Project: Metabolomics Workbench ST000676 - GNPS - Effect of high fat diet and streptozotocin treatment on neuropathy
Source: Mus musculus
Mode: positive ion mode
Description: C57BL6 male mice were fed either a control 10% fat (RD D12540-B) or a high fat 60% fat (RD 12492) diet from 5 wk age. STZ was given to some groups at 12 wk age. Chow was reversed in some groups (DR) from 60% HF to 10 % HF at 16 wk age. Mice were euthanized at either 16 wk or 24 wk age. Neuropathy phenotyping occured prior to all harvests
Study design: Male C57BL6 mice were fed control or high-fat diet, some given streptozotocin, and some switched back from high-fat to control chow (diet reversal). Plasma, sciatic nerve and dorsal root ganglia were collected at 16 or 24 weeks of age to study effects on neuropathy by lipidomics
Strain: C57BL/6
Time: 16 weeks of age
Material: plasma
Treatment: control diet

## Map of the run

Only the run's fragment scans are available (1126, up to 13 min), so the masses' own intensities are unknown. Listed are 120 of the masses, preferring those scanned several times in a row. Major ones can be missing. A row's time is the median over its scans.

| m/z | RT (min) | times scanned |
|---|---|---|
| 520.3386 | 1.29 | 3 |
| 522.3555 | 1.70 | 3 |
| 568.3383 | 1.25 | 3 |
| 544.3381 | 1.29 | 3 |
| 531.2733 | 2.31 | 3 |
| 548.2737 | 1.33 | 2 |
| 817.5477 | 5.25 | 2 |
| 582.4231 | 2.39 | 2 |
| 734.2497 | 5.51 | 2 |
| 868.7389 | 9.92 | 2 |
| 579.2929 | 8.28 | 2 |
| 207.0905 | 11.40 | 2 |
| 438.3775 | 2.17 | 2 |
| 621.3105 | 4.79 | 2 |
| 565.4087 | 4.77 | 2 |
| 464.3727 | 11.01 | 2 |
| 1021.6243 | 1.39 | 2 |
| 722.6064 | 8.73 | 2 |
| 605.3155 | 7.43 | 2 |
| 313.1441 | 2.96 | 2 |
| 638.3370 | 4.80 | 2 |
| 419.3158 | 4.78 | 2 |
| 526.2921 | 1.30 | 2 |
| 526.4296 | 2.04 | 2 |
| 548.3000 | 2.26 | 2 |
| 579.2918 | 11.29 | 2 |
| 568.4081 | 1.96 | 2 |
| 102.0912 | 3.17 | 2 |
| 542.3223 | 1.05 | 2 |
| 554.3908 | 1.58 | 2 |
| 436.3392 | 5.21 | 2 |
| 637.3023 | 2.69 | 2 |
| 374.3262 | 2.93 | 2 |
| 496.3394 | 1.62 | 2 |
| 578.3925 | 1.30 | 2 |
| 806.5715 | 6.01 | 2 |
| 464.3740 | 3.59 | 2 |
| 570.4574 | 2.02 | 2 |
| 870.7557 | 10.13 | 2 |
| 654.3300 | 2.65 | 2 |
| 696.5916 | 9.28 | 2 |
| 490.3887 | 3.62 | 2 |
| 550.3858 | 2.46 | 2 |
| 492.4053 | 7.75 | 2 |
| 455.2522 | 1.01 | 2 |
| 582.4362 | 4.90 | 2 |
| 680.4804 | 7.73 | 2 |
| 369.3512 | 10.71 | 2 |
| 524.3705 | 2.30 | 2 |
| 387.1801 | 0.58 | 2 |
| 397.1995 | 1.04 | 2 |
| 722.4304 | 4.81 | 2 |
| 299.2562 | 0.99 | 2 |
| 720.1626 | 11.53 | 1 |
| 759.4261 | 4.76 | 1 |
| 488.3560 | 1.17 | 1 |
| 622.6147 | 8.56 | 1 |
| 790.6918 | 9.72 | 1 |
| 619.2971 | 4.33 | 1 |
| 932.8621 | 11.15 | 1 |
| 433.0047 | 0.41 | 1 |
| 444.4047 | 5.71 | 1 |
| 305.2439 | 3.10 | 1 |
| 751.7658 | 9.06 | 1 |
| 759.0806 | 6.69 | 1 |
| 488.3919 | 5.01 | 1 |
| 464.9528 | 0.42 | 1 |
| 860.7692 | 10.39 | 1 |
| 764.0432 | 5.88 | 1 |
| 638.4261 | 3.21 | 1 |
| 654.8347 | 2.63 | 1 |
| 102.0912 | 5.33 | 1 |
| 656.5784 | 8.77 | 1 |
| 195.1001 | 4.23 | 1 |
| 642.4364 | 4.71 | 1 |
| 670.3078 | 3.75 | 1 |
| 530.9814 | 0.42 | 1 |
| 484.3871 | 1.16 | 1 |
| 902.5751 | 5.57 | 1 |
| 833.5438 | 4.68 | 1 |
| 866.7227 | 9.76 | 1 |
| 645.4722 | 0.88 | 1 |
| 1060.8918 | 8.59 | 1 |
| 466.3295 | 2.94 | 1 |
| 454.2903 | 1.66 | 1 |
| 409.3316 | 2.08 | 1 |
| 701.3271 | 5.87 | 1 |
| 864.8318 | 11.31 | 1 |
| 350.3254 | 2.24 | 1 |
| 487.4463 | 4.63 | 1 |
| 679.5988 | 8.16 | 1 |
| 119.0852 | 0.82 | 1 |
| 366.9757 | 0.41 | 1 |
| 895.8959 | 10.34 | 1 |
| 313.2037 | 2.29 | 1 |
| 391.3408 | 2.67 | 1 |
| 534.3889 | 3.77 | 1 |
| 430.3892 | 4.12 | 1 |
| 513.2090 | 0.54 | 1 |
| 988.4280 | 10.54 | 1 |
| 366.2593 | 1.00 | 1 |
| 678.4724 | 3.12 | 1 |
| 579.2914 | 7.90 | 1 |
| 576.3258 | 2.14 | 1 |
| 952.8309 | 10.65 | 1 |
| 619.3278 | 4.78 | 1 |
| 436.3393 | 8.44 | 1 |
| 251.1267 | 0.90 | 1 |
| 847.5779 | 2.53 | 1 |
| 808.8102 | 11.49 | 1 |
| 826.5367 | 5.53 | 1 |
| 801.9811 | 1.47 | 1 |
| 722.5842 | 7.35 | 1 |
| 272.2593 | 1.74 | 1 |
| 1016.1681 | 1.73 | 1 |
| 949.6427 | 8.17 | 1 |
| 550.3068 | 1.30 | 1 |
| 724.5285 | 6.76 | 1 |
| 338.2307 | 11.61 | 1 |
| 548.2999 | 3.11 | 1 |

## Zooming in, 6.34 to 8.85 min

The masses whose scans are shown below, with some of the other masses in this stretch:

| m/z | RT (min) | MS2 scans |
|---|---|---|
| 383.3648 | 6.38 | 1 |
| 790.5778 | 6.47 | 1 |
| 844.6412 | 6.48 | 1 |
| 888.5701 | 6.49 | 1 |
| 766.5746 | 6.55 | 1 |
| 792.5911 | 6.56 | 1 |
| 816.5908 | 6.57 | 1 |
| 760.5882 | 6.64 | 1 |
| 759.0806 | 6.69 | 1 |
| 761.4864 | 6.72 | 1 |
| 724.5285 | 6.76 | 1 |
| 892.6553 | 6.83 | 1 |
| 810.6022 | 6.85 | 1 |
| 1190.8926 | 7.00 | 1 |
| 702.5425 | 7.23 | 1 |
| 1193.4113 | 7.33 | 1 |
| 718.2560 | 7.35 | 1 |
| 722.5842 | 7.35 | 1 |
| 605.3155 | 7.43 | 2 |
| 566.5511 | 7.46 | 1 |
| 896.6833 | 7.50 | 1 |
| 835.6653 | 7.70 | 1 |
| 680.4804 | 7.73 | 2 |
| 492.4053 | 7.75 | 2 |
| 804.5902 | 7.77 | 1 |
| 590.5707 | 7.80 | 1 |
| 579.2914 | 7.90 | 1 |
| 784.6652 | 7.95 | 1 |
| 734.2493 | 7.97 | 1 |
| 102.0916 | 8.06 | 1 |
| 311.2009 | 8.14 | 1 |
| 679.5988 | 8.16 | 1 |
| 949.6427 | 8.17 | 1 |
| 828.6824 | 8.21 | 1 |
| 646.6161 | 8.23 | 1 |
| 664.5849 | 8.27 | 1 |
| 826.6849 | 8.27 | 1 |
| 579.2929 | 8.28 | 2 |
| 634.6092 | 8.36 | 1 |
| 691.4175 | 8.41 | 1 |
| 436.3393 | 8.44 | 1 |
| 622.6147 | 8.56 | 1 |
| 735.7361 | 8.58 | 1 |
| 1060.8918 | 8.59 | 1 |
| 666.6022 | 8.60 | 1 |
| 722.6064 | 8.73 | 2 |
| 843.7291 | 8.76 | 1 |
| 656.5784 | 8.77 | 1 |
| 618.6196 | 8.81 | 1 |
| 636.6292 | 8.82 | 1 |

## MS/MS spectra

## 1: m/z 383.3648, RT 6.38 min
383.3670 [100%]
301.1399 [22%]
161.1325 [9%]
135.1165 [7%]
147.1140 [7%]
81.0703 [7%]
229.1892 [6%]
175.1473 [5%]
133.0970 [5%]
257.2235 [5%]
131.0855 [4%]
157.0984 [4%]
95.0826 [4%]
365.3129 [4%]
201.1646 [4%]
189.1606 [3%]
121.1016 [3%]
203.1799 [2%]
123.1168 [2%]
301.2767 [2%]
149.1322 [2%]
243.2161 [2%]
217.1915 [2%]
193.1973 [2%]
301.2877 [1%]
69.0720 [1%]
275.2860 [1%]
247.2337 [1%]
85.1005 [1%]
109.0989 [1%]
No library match. Formula: undetermined. Low-mass fragments fit 161.1325 C12H17+, 149.1322 C11H17+, 135.1165 C10H15+, 133.0970 C5H13N2O2+, 131.0855 C10H11+, 123.1168 C9H15+, 121.1016 C9H13+, 85.1005 C6H13+, 81.0703 C6H9+.

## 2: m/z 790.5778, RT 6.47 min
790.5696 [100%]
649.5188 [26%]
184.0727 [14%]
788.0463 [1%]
Probably PC O-38:7, C46H80NO7P, as [M+H]+. Confidence 0.85.
Peak assignments:
- 184.0727 C5H15NO4P+
- 790.5696 C46H81NO7P+ (precursor)

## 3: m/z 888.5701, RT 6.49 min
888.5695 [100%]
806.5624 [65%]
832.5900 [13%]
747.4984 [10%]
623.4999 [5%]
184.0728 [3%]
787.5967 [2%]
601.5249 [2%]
Probably PS 42:5, C48H84NO10P, as [M+Na]+. Another ion of the same compound would help confirm this. Confidence 0.79.
Peak assignments:
- 806.5624 C44H82NNaO8P+ loss of C4H2O2
- 888.5695 C48H84NNaO10P+ (precursor)

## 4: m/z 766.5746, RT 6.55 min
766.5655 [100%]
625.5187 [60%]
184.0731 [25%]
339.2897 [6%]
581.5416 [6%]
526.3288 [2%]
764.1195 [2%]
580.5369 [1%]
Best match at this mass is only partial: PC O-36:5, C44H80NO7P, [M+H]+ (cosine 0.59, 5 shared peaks). Formula: undetermined.

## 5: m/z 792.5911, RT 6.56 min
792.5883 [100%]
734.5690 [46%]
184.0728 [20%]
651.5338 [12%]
Tentative composition C46H83NO7P+.

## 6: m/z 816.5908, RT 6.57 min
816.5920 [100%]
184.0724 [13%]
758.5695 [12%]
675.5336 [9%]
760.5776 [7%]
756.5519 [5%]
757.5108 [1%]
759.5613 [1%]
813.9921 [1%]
Tentative composition C46H84NNaO7P+. Confidence 0.76.
Peak assignments:
- 757.5108 C43H75NaO7P+ loss of C3H9N
- 759.5613 C44H81NaO6P+ loss of C2H3NO
- 816.5920 C46H84NNaO7P+ (precursor)

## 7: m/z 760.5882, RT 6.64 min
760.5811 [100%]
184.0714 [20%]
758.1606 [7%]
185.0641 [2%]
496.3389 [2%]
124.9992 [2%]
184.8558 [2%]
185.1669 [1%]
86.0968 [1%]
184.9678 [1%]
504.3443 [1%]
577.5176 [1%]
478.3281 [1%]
Tentative composition C42H83NO8P+. A better scan would help confirm this.

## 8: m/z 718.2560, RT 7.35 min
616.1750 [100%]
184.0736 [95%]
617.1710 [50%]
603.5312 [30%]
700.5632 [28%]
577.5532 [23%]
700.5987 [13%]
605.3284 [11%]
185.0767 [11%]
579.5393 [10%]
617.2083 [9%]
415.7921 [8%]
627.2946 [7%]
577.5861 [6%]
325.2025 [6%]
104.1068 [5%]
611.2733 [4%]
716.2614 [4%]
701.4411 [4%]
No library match. Candidate ion formulas, none certain: C31H44NO18+ 0.18.

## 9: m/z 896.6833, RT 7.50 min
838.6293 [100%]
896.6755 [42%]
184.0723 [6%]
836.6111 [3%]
Tentative composition C49H95NNaO11+. Another ion of the same compound would help confirm this. Much of the strong signal is not assigned to this ion.

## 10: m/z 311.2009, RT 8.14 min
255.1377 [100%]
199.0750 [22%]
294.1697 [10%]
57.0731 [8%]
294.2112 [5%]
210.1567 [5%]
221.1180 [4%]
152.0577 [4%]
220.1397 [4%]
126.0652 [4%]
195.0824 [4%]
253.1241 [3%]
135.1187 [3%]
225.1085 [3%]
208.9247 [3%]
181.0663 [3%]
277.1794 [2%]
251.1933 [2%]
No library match. Candidate ion formulas, none certain: C21H27O2+ 0.17. Losses from the precursor: C4H8 to 255.1377.

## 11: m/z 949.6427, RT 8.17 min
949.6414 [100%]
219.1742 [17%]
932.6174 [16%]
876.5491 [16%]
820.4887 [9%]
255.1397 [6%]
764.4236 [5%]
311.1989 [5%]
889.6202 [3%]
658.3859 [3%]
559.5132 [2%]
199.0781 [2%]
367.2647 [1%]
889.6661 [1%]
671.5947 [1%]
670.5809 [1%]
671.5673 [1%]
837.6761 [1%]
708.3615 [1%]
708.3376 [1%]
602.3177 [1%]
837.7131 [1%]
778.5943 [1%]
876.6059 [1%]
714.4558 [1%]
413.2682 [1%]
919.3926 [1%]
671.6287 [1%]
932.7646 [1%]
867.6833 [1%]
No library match. Formula: undetermined. Losses from the precursor: NH3 to 932.6174, C2H4O2 to 889.6202.

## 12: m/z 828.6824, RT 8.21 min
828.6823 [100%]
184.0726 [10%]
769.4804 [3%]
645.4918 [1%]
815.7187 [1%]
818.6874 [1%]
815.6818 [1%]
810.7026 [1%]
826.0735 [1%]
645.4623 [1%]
[M+H]+ of PC O-40:2, C48H94NO7P (rule-based lipid annotation).
Peak assignments:
- 184.0726 C5H15NO4P+
- 828.6823 C48H95NO7P+ (precursor)

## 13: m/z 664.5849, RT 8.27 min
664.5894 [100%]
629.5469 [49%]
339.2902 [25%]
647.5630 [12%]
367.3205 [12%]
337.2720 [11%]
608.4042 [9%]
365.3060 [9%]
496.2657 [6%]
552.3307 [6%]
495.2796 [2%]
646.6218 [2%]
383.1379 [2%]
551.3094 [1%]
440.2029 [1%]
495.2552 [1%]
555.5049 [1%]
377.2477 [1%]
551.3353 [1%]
[M+NH4]+ of DG 38:3, C41H74O5 (rule-based lipid annotation).
Peak assignments:
- 337.2720 C21H37O3+
- 339.2902 C21H39O3+
- 365.3060 C23H41O3+
- 367.3205 C23H43O3+
- 629.5469 C41H73O4+ loss of H2O + NH3
- 647.5630 C41H75O5+ loss of NH3
- 664.5894 C41H78NO5+ (precursor)

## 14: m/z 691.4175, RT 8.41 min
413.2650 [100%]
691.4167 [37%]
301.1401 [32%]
Composition C40H60NaO8+; not identified further. Confidence 0.90.
Peak assignments:
- 301.1401 C16H22NaO4+
- 413.2650 C24H38NaO4+
- 691.4167 C40H60NaO8+ (precursor)

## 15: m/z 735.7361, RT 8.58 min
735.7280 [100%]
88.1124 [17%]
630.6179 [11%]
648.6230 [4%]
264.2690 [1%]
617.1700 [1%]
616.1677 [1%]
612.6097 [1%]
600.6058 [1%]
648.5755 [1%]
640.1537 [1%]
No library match. Candidate ion formulas, none certain: C47H95N2O3+ 0.12. Low-mass fragments fit 88.1124 C5H14N+.

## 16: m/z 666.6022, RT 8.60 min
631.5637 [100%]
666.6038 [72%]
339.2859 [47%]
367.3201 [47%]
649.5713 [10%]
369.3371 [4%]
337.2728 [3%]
Ion C41H80NO5+, likely [M+NH4]+ of C41H76O5; structure open. Confidence 0.99.
Peak assignments:
- 367.3201 C23H43O3+
- 631.5637 C41H75O4+ loss of H2O + NH3
- 666.6038 C41H80NO5+ (precursor)

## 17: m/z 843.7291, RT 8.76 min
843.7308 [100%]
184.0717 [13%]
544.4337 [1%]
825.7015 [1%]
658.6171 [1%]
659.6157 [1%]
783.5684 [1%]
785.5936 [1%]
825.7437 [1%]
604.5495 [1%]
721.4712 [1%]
Level 3: SM 44:1;O2 | C49H99N2O6P | [M+H]+.

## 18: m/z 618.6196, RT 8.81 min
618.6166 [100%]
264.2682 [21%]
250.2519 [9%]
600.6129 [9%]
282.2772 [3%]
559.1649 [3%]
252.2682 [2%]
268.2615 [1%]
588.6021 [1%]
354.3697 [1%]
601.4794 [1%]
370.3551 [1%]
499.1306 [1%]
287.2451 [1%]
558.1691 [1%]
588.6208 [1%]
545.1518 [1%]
Composition C41H80NO2+; not identified further. Confidence 0.98. Class: Sphingolipids. A better scan would help confirm this.
Peak assignments:
- 250.2519 C17H32N+
- 252.2682 C17H34N+
- 264.2682 C18H34N+
- 282.2772 C18H36NO+
- 618.6166 C41H80NO2+ (precursor)

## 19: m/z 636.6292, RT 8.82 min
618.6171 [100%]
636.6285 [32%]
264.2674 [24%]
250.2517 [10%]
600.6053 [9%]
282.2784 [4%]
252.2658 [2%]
Tentatively the lipid Cer 41:1;O2 (C41H81NO3, [M+H]+). Confidence 0.55.
Peak assignments:
- 250.2517 C17H32N+
- 264.2674 C18H34N+
- 600.6053 C41H78NO+ loss of 2 H2O
- 618.6171 C41H80NO2+ loss of H2O
- 636.6285 C41H82NO3+ (precursor)

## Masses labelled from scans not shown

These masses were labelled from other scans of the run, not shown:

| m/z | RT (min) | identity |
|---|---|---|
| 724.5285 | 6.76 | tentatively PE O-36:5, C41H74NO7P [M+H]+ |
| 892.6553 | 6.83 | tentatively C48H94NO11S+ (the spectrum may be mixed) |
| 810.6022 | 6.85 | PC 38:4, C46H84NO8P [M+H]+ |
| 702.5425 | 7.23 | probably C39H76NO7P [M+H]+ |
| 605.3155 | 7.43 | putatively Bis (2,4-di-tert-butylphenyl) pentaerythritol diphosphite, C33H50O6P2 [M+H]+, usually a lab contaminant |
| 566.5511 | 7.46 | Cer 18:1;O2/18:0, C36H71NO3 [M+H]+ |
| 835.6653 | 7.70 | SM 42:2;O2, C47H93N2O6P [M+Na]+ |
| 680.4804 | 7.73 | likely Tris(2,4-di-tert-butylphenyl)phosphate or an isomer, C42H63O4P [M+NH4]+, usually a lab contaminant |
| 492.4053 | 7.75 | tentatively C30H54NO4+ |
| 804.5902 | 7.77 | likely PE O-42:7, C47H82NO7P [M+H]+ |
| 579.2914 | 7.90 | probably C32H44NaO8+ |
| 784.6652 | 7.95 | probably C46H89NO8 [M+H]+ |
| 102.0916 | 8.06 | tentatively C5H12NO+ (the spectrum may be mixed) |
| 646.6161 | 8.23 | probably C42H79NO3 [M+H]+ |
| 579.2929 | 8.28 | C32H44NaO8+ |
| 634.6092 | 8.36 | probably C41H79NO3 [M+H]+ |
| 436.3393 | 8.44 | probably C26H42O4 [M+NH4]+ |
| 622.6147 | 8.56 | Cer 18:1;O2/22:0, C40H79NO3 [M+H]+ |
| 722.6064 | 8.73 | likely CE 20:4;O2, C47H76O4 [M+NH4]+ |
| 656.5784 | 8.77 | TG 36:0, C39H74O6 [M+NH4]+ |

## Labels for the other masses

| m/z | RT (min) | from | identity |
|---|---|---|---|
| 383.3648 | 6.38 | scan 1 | not assigned |
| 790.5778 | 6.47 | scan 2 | likely PC O-38:7, C46H80NO7P [M+H]+ |
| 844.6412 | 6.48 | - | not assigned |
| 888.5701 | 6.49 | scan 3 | likely PS 42:5, C48H84NO10P [M+Na]+ |
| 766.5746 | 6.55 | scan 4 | not assigned |
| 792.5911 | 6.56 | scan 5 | tentatively C46H83NO7P+ |
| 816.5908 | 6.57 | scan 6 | tentatively C46H84NNaO7P+ |
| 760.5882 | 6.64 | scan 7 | tentatively C42H83NO8P+ |
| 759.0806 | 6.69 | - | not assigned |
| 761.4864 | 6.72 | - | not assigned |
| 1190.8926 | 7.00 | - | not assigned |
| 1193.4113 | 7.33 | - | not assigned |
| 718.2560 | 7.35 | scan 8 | not assigned |
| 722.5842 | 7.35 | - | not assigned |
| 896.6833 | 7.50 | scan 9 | tentatively C49H95NNaO11+ (the spectrum may be mixed) |
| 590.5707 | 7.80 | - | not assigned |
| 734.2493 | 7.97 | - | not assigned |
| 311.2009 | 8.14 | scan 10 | not assigned |
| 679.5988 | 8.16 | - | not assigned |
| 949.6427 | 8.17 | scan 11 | not assigned |
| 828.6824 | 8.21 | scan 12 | PC O-40:2, C48H94NO7P [M+H]+ |
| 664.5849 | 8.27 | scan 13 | DG 38:3, C41H74O5 [M+NH4]+ |
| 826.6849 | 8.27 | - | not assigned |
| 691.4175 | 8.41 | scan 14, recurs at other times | C40H60NaO8+ (perhaps background, or a peak's tail) |
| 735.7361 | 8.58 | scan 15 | not assigned |
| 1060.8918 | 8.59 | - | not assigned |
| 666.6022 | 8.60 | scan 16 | probably C41H76O5 [M+NH4]+ |
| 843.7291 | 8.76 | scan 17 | SM 44:1;O2, C49H99N2O6P [M+H]+ |
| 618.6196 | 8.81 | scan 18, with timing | probably [M+H-H2O]+ of the molecule that gives 636.6292 (tentatively Cer 41:1;O2) |
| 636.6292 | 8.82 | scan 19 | tentatively Cer 41:1;O2, C41H81NO3 [M+H]+ |

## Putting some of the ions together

- At 8.82 min, 2 masses probably come from one molecule, tentatively Cer 41:1;O2 (C41H81NO3): 636.6292 [M+H]+ and 618.6196 [M+H-H2O]+.